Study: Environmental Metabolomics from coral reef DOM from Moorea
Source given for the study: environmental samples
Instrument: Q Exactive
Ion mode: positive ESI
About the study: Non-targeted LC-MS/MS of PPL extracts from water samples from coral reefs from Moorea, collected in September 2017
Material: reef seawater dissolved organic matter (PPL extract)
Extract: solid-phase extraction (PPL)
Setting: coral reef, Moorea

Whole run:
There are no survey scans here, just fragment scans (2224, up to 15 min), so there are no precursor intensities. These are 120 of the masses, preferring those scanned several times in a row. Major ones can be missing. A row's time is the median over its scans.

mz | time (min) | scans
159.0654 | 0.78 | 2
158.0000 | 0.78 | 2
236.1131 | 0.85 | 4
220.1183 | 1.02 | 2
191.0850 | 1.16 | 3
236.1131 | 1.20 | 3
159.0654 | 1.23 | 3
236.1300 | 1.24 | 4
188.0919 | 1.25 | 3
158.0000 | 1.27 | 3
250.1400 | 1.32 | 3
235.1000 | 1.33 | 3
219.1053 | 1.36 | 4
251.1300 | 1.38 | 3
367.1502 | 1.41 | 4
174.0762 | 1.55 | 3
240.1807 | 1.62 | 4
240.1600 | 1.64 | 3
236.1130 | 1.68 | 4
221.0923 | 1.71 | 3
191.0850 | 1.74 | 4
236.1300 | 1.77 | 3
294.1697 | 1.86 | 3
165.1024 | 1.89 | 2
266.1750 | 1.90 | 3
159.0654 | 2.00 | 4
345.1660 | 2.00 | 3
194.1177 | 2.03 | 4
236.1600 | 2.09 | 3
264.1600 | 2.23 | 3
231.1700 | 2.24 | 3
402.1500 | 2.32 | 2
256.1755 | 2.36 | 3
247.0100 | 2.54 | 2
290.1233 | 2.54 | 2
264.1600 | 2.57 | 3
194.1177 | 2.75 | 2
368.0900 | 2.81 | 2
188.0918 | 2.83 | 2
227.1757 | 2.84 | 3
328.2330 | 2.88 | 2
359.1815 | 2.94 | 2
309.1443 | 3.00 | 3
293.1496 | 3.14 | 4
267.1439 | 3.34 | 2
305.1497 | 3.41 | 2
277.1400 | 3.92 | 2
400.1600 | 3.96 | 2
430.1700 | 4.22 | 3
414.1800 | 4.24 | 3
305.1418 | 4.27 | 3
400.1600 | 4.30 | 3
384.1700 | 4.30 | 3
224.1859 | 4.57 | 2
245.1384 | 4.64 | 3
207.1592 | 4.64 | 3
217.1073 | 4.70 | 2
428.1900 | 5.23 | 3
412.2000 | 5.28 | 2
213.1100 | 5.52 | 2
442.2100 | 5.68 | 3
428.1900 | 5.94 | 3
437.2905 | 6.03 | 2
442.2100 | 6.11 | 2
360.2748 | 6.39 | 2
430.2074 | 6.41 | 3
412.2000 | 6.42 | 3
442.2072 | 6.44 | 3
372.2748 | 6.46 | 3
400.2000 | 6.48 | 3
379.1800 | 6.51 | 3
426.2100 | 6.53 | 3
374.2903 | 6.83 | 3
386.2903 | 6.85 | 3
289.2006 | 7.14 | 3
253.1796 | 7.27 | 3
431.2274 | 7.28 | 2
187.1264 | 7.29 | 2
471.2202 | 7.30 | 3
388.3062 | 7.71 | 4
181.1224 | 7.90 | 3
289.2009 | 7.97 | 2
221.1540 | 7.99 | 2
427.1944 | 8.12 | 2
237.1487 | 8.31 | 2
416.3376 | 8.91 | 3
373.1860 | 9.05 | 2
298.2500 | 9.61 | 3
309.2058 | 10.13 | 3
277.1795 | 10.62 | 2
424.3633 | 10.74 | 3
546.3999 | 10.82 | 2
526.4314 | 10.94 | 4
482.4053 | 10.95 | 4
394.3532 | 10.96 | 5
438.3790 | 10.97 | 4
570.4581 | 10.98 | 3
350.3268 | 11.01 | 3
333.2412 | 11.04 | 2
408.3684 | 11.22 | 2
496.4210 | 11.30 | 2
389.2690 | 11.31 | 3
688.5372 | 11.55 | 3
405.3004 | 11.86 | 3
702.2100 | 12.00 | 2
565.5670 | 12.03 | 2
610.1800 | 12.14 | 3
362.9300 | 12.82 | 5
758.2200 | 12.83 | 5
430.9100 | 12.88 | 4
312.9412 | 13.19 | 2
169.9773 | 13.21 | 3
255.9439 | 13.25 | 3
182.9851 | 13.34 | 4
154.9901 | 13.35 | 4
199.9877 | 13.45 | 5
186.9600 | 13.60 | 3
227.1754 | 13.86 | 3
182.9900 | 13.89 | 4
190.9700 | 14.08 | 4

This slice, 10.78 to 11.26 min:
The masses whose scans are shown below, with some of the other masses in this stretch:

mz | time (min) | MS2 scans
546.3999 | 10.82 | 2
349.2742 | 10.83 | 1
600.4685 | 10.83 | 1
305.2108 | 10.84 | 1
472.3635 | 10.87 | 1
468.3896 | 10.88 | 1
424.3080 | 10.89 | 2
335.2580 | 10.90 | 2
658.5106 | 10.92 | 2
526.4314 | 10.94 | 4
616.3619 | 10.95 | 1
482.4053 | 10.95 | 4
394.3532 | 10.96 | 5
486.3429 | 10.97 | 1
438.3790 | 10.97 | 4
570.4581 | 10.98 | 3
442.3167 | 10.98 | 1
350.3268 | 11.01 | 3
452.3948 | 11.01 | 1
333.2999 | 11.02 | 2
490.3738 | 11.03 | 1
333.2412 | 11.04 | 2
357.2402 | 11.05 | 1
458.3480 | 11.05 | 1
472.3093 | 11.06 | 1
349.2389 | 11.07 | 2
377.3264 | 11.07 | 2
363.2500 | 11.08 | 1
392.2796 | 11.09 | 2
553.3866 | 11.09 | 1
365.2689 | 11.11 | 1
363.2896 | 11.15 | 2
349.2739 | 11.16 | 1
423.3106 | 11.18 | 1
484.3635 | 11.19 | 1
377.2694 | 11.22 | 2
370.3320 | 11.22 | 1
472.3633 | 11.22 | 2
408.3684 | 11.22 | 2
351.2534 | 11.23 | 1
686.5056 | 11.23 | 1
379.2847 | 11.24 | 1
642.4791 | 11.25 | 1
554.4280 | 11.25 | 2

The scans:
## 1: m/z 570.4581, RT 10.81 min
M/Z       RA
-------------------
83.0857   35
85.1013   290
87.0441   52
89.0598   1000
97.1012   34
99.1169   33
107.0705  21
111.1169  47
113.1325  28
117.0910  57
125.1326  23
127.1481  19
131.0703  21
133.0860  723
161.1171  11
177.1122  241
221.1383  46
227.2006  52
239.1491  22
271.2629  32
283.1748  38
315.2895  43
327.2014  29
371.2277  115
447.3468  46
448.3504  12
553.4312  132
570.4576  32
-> Likely formula C29H60O9 ([M+NH4]+, ion C29H64NO9+). Confidence 0.97. Class: Organooxygen compounds.
Candidates for C29H60O9 [M+NH4]+, with the chance of each:
  CCCCCCCCCCCCCOCCOCCOCCOCCOCCOCCOCCOCCO (24%)
  CCCCCCCCCCCCOCCOCCOCCOCCOCCOCCOCCOCCOC (4%)
  CC(C)CCCCCCCCCCOCCOCCOCCOCCOCCOCCOCCOCCO (3%)
  not listed (69%)
Peak assignments:
  85.1013 C6H13+
  87.0441 C4H7O2+
  89.0598 C4H9O2+
  111.1169 C8H15+
  117.0910 C6H13O2+
  133.0860 C6H13O3+
  177.1122 C8H17O4+
  221.1383 C10H21O5+
  227.2006 C14H27O2+
  371.2277 C16H35O9+
  553.4312 C29H61O9+
  570.4576 C29H64NO9+ (precursor)

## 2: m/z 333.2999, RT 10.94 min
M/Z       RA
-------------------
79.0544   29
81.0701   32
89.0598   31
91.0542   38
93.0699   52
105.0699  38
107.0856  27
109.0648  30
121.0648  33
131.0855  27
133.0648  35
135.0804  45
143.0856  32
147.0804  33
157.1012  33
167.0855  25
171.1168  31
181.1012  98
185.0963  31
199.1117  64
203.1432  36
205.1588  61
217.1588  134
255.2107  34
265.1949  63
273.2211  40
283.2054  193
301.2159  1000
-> Tentative composition C19H41O4+. Much of the strong signal is not assigned to this ion.

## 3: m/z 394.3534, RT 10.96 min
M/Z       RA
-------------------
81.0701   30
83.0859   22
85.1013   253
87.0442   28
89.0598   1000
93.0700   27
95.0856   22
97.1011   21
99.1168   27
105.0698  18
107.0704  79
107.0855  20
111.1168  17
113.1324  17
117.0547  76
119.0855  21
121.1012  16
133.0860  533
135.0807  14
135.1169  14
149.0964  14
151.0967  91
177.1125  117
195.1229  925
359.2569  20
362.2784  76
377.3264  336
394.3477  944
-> Precursor loses NH3 to 377.3264. Fragments with one fitting formula: 151.0967 C6H15O4+, 133.0860 C6H13O3+, 117.0547 C5H9O3+, 107.0704 C4H11O3+, 89.0598 C4H9O2+, 85.1013 C6H13+.

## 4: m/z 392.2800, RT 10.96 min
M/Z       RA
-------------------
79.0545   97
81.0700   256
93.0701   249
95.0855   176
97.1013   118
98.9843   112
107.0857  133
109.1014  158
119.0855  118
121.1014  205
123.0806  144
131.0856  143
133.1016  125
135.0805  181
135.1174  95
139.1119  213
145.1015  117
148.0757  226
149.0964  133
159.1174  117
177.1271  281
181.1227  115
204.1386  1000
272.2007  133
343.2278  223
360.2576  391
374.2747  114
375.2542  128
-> Likely formula C23H37NO4 ([M+H]+, ion C23H38NO4+). Confidence 0.84.
Peak assignments:
  79.0545 C6H7+
  81.0700 C6H9+
  93.0701 C7H9+
  95.0855 C7H11+
  97.1013 C7H13+
  107.0857 C8H11+
  109.1014 C8H13+
  119.0855 C9H11+
  121.1014 C9H13+
  123.0806 C8H11O+
  131.0856 C10H11+
  133.1016 C10H13+
  135.0805 C9H11O+
  135.1174 C10H15+
  139.1119 C9H15O+
  145.1015 C11H13+
  148.0757 C9H10NO+
  149.0964 C10H13O+
  159.1174 C12H15+
  177.1271 C12H17O+
  181.1227 C11H17O2+
  204.1386 C13H18NO+
  272.2007 C18H26NO+
  343.2278 C22H31O3+
  375.2542 C23H35O4+

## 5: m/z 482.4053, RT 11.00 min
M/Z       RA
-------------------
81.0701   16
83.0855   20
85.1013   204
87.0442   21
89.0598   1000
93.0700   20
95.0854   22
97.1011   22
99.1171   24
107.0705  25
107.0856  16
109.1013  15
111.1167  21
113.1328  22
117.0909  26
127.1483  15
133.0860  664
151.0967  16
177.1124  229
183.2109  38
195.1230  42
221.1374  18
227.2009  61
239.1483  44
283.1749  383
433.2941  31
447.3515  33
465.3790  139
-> Likely formula C25H52O7 ([M+NH4]+, ion C25H56NO7+). Confidence 0.89. Class: Organooxygen compounds.
Candidates for C25H52O7 [M+NH4]+, with the chance of each:
  CCCCCCCCCCCCCOCCOCCOCCOCCOCCOCCO (28%)
  CCCCCCCCCCCC(C)OCCOCCOCCOCCOCCOCCO (in silico) (6%)
  not listed (66%)
Peak assignments:
  85.1013 C6H13+
  195.1230 C8H19O5+
  227.2009 C14H27O2+
  239.1483 C10H23O6+
  283.1749 C12H27O7+
  465.3790 C25H53O7+

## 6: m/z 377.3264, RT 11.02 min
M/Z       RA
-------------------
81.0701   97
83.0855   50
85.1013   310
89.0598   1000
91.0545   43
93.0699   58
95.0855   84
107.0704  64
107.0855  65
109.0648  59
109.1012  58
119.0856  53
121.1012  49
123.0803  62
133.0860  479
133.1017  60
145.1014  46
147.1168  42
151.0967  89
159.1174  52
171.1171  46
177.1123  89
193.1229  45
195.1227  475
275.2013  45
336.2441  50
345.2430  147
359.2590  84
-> Tentatively 2-[2-[2-(2-tridecoxyethoxy)ethoxy]ethoxy]ethanol, CCCCCCCCCCCCCOCCOCCOCCOCCO or a related isomer (C21H44O5, [M+H]+). Confidence 0.59. Class: Organooxygen compounds.
Peak assignments:
  81.0701 C6H9+
  83.0855 C6H11+
  85.1013 C6H13+
  91.0545 C7H7+
  93.0699 C7H9+
  95.0855 C7H11+
  107.0704 C4H11O3+
  107.0855 C8H11+
  109.0648 C7H9O+
  109.1012 C8H13+
  119.0856 C9H11+
  121.1012 C9H13+
  123.0803 C8H11O+
  133.1017 C10H13+
  145.1014 C11H13+
  147.1168 C11H15+
  151.0967 C6H15O4+
  159.1174 C12H15+
  195.1227 C8H19O5+

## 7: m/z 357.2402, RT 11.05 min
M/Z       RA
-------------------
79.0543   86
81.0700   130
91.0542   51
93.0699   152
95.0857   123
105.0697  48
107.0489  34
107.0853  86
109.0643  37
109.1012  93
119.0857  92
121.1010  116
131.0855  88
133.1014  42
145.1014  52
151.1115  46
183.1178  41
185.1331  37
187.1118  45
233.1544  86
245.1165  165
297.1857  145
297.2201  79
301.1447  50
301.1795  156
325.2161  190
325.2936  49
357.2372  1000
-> Precursor loses C2H4O2 to 297.2201. Fragments with one fitting formula: 151.1115 C10H15O+, 145.1014 C11H13+, 133.1014 C10H13+, 131.0855 C10H11+, 121.1010 C9H13+, 119.0857 C9H11+, 109.1012 C8H13+, 107.0853 C8H11+, 107.0489 C7H7O+, 105.0697 C8H9+, 95.0857 C7H11+, 93.0699 C7H9+, 91.0542 C7H7+, 81.0700 C6H9+, 79.0543 C6H7+.

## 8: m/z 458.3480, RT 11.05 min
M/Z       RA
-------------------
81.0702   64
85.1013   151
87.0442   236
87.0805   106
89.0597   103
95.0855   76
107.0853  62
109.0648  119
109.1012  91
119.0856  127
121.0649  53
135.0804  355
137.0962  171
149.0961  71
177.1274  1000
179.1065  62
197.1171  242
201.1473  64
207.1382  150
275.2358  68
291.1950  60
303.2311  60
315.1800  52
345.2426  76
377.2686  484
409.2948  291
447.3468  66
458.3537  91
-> Tentative composition C25H48NO6+. Confidence 0.56.
Peak assignments:
  81.0702 C6H9+
  85.1013 C6H13+
  87.0442 C4H7O2+
  87.0805 C5H11O+
  95.0855 C7H11+
  107.0853 C8H11+
  109.0648 C7H9O+
  109.1012 C8H13+
  119.0856 C9H11+
  121.0649 C8H9O+
  135.0804 C9H11O+
  137.0962 C9H13O+
  149.0961 C10H13O+
  177.1274 C12H17O+
  179.1065 C11H15O2+
  197.1171 C11H17O3+
  207.1382 C13H19O2+
  315.1800 C16H27O6+
  345.2426 C22H33O3+
  377.2686 C23H37O4+
  409.2948 C24H41O5+

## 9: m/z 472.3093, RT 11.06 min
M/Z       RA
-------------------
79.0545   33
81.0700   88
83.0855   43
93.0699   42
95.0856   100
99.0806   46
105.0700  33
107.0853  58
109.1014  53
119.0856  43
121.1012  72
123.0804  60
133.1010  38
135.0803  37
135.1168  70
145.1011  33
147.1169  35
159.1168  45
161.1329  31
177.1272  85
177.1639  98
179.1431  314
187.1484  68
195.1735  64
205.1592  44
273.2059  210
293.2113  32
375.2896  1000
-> Tentative composition C25H46NO5S+. Confidence 0.65.
Peak assignments:
  81.0700 C6H9+
  83.0855 C6H11+
  93.0699 C7H9+
  95.0856 C7H11+
  99.0806 C6H11O+
  107.0853 C8H11+
  109.1014 C8H13+
  119.0856 C9H11+
  121.1012 C9H13+
  123.0804 C8H11O+
  135.1168 C10H15+
  159.1168 C12H15+
  177.1272 C12H17O+
  177.1639 C13H21+
  179.1431 C12H19O+
  187.1484 C14H19+
  195.1735 C13H23O+
  205.1592 C14H21O+
  273.2059 C15H29O4+
  375.2896 C24H39O3+

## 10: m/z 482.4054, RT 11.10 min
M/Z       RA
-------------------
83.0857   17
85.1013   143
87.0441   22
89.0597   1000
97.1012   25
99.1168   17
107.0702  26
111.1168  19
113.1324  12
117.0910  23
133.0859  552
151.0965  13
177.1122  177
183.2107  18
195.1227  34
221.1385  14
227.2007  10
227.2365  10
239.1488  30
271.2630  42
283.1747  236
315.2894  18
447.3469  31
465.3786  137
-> Likely formula C25H52O7 ([M+NH4]+, ion C25H56NO7+). Confidence 0.87. Class: Organooxygen compounds.
Candidates for C25H52O7 [M+NH4]+, with the chance of each:
  CCCCCCCCCCCCCOCCOCCOCCOCCOCCOCCO (27%)
  CCCCCCCCCCCC(C)OCCOCCOCCOCCOCCOCCO (in silico) (8%)
  not listed (65%)
Peak assignments:
  85.1013 C6H13+
  283.1747 C12H27O7+
  465.3786 C25H53O7+

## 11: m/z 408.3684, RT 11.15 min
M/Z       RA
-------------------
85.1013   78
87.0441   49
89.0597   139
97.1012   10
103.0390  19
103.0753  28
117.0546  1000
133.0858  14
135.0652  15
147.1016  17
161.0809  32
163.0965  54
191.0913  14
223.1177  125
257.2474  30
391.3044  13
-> Likely formula C22H46O5 ([M+NH4]+, ion C22H50NO5+). Confidence 0.79. Class: Organooxygen compounds. A better scan would help confirm this.
Candidates for C22H46O5 [M+NH4]+, with the chance of each:
  2-[2-[2-(2-tetradecoxyethoxy)ethoxy]ethoxy]ethanol, CCCCCCCCCCCCCCOCCOCCOCCOCCO (24%)
  not listed (76%)
Peak assignments:
  85.1013 C6H13+
  87.0441 C4H7O2+
  117.0546 C5H9O3+
  163.0965 C7H15O4+

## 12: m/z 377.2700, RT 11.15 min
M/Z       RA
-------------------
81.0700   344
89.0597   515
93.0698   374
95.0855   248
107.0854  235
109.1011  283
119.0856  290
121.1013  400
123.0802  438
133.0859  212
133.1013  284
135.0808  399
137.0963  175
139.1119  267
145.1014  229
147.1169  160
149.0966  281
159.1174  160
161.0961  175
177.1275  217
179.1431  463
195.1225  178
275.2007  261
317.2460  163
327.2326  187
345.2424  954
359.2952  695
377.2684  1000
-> Likely formula C23H36O4 ([M+H]+, ion C23H37O4+). A better scan would help confirm this. Confidence 0.82.
Peak assignments:
  81.0700 C6H9+
  93.0698 C7H9+
  95.0855 C7H11+
  107.0854 C8H11+
  109.1011 C8H13+
  119.0856 C9H11+
  121.1013 C9H13+
  123.0802 C8H11O+
  133.1013 C10H13+
  135.0808 C9H11O+
  137.0963 C9H13O+
  139.1119 C9H15O+
  145.1014 C11H13+
  147.1169 C11H15+
  149.0966 C10H13O+
  159.1174 C12H15+
  161.0961 C11H13O+
  177.1275 C12H17O+
  179.1431 C12H19O+
  275.2007 C18H27O2+
  327.2326 C22H31O2+
  345.2424 C22H33O3+
  377.2684 C23H37O4+ (precursor)

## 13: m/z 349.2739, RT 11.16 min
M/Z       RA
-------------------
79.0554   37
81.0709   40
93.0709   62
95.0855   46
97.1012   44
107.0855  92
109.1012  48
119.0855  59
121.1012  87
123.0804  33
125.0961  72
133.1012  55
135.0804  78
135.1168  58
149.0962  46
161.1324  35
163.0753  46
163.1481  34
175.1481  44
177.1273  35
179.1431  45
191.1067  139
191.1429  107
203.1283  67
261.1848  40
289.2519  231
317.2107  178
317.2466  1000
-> Composition C22H37O3+; not identified further. Confidence 1.00.
Peak assignments:
  95.0855 C7H11+
  97.1012 C7H13+
  107.0855 C8H11+
  109.1012 C8H13+
  119.0855 C9H11+
  121.1012 C9H13+
  125.0961 C8H13O+
  133.1012 C10H13+
  135.0804 C9H11O+
  135.1168 C10H15+
  149.0962 C10H13O+
  163.0753 C10H11O2+
  175.1481 C13H19+
  179.1431 C12H19O+
  191.1067 C12H15O2+
  191.1429 C13H19O+
  261.1848 C17H25O2+
  289.2519 C20H33O+
  317.2466 C21H33O2+

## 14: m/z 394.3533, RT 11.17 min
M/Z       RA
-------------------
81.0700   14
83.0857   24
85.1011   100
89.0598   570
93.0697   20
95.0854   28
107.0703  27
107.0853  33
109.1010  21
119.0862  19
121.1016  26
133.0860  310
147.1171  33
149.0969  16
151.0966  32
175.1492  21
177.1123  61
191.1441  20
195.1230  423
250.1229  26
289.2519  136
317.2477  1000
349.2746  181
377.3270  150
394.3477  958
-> Precursor loses NH3 to 377.3270. Fragments with one fitting formula: 133.0860 C6H13O3+, 89.0598 C4H9O2+, 85.1011 C6H13+.

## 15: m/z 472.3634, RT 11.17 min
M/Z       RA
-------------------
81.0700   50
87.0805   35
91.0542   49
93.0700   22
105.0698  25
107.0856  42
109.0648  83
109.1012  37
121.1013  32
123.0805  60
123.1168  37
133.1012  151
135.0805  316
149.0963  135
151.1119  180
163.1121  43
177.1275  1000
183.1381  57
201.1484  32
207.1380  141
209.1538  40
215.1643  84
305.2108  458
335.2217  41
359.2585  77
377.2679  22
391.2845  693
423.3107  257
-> Tentative composition C26H50NO6+. Confidence 0.75.
Peak assignments:
  81.0700 C6H9+
  91.0542 C7H7+
  107.0856 C8H11+
  109.0648 C7H9O+
  123.0805 C8H11O+
  133.1012 C10H13+
  135.0805 C9H11O+
  149.0963 C10H13O+
  151.1119 C10H15O+
  163.1121 C11H15O+
  177.1275 C12H17O+
  183.1381 C11H19O2+
  207.1380 C13H19O2+
  215.1643 C12H23O3+
  359.2585 C23H35O3+
  391.2845 C24H39O4+
  423.3107 C25H43O5+

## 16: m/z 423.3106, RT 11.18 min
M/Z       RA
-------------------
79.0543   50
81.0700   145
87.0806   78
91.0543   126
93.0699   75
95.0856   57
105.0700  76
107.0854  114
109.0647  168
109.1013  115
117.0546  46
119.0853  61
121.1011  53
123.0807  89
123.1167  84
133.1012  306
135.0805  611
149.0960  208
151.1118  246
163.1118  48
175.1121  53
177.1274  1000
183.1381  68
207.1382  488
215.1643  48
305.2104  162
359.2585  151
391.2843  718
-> Composition C25H43O5+; not identified further. Confidence 0.97.
Peak assignments:
  79.0543 C6H7+
  81.0700 C6H9+
  87.0806 C5H11O+
  91.0543 C7H7+
  93.0699 C7H9+
  95.0856 C7H11+
  105.0700 C8H9+
  107.0854 C8H11+
  109.0647 C7H9O+
  109.1013 C8H13+
  117.0546 C5H9O3+
  119.0853 C9H11+
  121.1011 C9H13+
  123.0807 C8H11O+
  123.1167 C9H15+
  133.1012 C10H13+
  135.0805 C9H11O+
  149.0960 C10H13O+
  151.1118 C10H15O+
  163.1118 C11H15O+
  175.1121 C12H15O+
  177.1274 C12H17O+
  183.1381 C11H19O2+
  207.1382 C13H19O2+
  215.1643 C12H23O3+
  305.2104 C19H29O3+
  359.2585 C23H35O3+
  391.2843 C24H39O4+

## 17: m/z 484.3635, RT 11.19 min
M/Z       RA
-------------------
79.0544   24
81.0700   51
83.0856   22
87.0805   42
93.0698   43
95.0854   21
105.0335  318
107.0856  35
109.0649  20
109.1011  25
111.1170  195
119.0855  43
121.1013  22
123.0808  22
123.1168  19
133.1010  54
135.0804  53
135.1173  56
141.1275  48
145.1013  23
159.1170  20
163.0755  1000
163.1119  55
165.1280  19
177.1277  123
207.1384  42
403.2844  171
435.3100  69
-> Composition C27H50NO6+; not identified further. Confidence 0.99.
Peak assignments:
  81.0700 C6H9+
  87.0805 C5H11O+
  93.0698 C7H9+
  105.0335 C7H5O+
  111.1170 C8H15+
  119.0855 C9H11+
  133.1010 C10H13+
  135.0804 C9H11O+
  135.1173 C10H15+
  141.1275 C9H17O+
  163.0755 C10H11O2+
  163.1119 C11H15O+
  177.1277 C12H17O+
  207.1384 C13H19O2+
  403.2844 C25H39O4+
  435.3100 C26H43O5+

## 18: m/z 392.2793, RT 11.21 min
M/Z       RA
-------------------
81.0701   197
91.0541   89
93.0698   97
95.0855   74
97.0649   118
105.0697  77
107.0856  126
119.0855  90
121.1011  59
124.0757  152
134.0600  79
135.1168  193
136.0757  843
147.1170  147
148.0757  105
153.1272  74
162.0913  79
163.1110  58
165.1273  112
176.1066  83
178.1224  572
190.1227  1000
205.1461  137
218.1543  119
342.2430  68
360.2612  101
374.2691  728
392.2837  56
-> Composition C23H38NO4+; not identified further. Confidence 0.96.
Peak assignments:
  81.0701 C6H9+
  91.0541 C7H7+
  93.0698 C7H9+
  95.0855 C7H11+
  97.0649 C6H9O+
  105.0697 C8H9+
  107.0856 C8H11+
  119.0855 C9H11+
  121.1011 C9H13+
  124.0757 C7H10NO+
  134.0600 C8H8NO+
  135.1168 C10H15+
  136.0757 C8H10NO+
  147.1170 C11H15+
  148.0757 C9H10NO+
  153.1272 C10H17O+
  162.0913 C10H12NO+
  163.1110 C11H15O+
  165.1273 C11H17O+
  176.1066 C11H14NO+
  178.1224 C11H16NO+
  190.1227 C12H16NO+
  205.1461 C13H19NO+•
  218.1543 C14H20NO+
  342.2430 C22H32NO2+
  374.2691 C23H36NO3+
  392.2837 C23H38NO4+ (precursor)

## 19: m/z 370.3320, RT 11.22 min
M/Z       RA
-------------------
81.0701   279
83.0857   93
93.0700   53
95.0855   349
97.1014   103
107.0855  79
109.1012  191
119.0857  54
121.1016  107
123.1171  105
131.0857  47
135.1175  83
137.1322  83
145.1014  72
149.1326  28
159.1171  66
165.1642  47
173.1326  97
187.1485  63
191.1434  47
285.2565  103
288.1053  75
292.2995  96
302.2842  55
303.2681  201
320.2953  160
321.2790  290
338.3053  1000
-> Composition C22H44NO3+; not identified further. Confidence 1.00.
Peak assignments:
  81.0701 C6H9+
  83.0857 C6H11+
  93.0700 C7H9+
  95.0855 C7H11+
  97.1014 C7H13+
  107.0855 C8H11+
  109.1012 C8H13+
  119.0857 C9H11+
  121.1016 C9H13+
  123.1171 C9H15+
  131.0857 C10H11+
  135.1175 C10H15+
  137.1322 C10H17+
  145.1014 C11H13+
  159.1171 C12H15+
  165.1642 C12H21+
  173.1326 C13H17+
  187.1485 C14H19+
  191.1434 C13H19O+
  292.2995 C20H38N+
  302.2842 C21H36N+
  303.2681 C21H35O+
  320.2953 C21H38NO+
  321.2790 C21H37O2+
  338.3053 C21H40NO2+

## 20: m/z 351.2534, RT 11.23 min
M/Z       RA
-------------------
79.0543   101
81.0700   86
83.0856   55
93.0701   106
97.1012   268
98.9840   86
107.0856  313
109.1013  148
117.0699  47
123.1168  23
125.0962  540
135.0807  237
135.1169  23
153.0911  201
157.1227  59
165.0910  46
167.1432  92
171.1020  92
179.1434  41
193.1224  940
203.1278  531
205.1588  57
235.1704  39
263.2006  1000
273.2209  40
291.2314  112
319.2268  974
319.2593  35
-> Likely formula C21H34O4 ([M+H]+, ion C21H35O4+). Confidence 0.82.
Peak assignments:
  79.0543 C6H7+
  81.0700 C6H9+
  83.0856 C6H11+
  93.0701 C7H9+
  97.1012 C7H13+
  107.0856 C8H11+
  109.1013 C8H13+
  117.0699 C9H9+
  125.0962 C8H13O+
  135.0807 C9H11O+
  153.0911 C9H13O2+
  157.1227 C9H17O2+
  165.0910 C10H13O2+
  167.1432 C11H19O+
  171.1020 C9H15O3+
  179.1434 C12H19O+
  193.1224 C12H17O2+
  203.1278 C10H19O4+
  205.1588 C14H21O+
  263.2006 C17H27O2+
  291.2314 C19H31O2+
  319.2268 C20H31O3+

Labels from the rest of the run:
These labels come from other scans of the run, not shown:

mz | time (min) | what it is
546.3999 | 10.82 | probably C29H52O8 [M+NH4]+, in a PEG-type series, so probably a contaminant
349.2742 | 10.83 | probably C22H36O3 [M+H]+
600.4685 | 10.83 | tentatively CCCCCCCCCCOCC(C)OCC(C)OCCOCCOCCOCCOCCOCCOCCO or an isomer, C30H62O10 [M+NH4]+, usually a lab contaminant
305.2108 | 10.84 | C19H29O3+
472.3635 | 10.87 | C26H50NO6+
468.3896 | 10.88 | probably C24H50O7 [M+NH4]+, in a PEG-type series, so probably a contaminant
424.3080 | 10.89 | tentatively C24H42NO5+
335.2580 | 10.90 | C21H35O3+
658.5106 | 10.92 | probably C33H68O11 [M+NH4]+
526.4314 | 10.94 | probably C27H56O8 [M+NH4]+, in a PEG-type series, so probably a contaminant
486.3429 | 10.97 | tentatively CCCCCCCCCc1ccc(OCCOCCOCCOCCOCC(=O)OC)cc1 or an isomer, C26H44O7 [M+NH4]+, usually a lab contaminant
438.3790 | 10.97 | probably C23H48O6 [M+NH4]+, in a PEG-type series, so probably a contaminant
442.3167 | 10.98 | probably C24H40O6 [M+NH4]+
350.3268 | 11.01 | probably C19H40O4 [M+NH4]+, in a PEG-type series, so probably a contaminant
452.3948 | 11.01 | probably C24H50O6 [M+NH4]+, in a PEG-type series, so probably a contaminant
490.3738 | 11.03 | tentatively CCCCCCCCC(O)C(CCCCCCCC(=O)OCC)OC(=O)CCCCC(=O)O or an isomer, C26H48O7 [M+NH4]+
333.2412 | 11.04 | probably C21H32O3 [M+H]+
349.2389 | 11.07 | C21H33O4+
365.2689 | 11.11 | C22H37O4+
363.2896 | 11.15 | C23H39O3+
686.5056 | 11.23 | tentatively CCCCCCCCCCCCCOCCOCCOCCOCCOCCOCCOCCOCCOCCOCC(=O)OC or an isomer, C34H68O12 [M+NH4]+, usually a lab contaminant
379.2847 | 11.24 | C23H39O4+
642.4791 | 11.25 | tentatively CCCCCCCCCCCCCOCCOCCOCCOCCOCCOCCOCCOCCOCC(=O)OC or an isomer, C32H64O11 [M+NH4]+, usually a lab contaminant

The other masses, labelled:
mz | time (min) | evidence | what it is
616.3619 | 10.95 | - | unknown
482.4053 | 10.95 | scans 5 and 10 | probably C25H52O7 [M+NH4]+, in a PEG-type series, so probably a contaminant
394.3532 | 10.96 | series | likely an ethoxylated polymer, in a series 44.026 Da apart in neutral mass
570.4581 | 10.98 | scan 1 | probably C29H60O9 [M+NH4]+, in a PEG-type series, so probably a contaminant
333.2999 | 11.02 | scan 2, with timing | probably [M+H]+ of the molecule that gives 350.3268 (C19H40O4), in a PEG-type series, so probably a contaminant
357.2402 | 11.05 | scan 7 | unknown
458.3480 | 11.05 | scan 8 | tentatively C25H48NO6+, in a PEG-type series, so probably a contaminant
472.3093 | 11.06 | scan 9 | tentatively C25H46NO5S+
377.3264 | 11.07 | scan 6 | tentatively 2-[2-[2-(2-tridecoxyethoxy)ethoxy]ethoxy]ethanol or an isomer, C21H44O5 [M+H]+, usually a lab contaminant
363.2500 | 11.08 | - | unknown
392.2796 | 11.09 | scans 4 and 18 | probably C23H37NO4 [M+H]+
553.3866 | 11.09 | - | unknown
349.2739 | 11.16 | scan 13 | C22H37O3+
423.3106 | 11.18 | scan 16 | C25H43O5+
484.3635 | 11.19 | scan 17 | C27H50NO6+
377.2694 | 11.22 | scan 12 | probably C23H36O4 [M+H]+
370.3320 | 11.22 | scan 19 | C22H44NO3+
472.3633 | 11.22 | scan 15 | tentatively C26H50NO6+
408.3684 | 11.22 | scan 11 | probably C22H46O5 [M+NH4]+, in a PEG-type series, so probably a contaminant
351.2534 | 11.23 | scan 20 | probably C21H34O4 [M+H]+
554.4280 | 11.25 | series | likely an ethoxylated polymer, in a series 44.026 Da apart in neutral mass

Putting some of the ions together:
- At 11.01 min, 2 masses probably come from one molecule, C19H40O4, in a PEG-type series, so probably a contaminant: 350.3268 [M+NH4]+ and 333.2999 [M+H]+.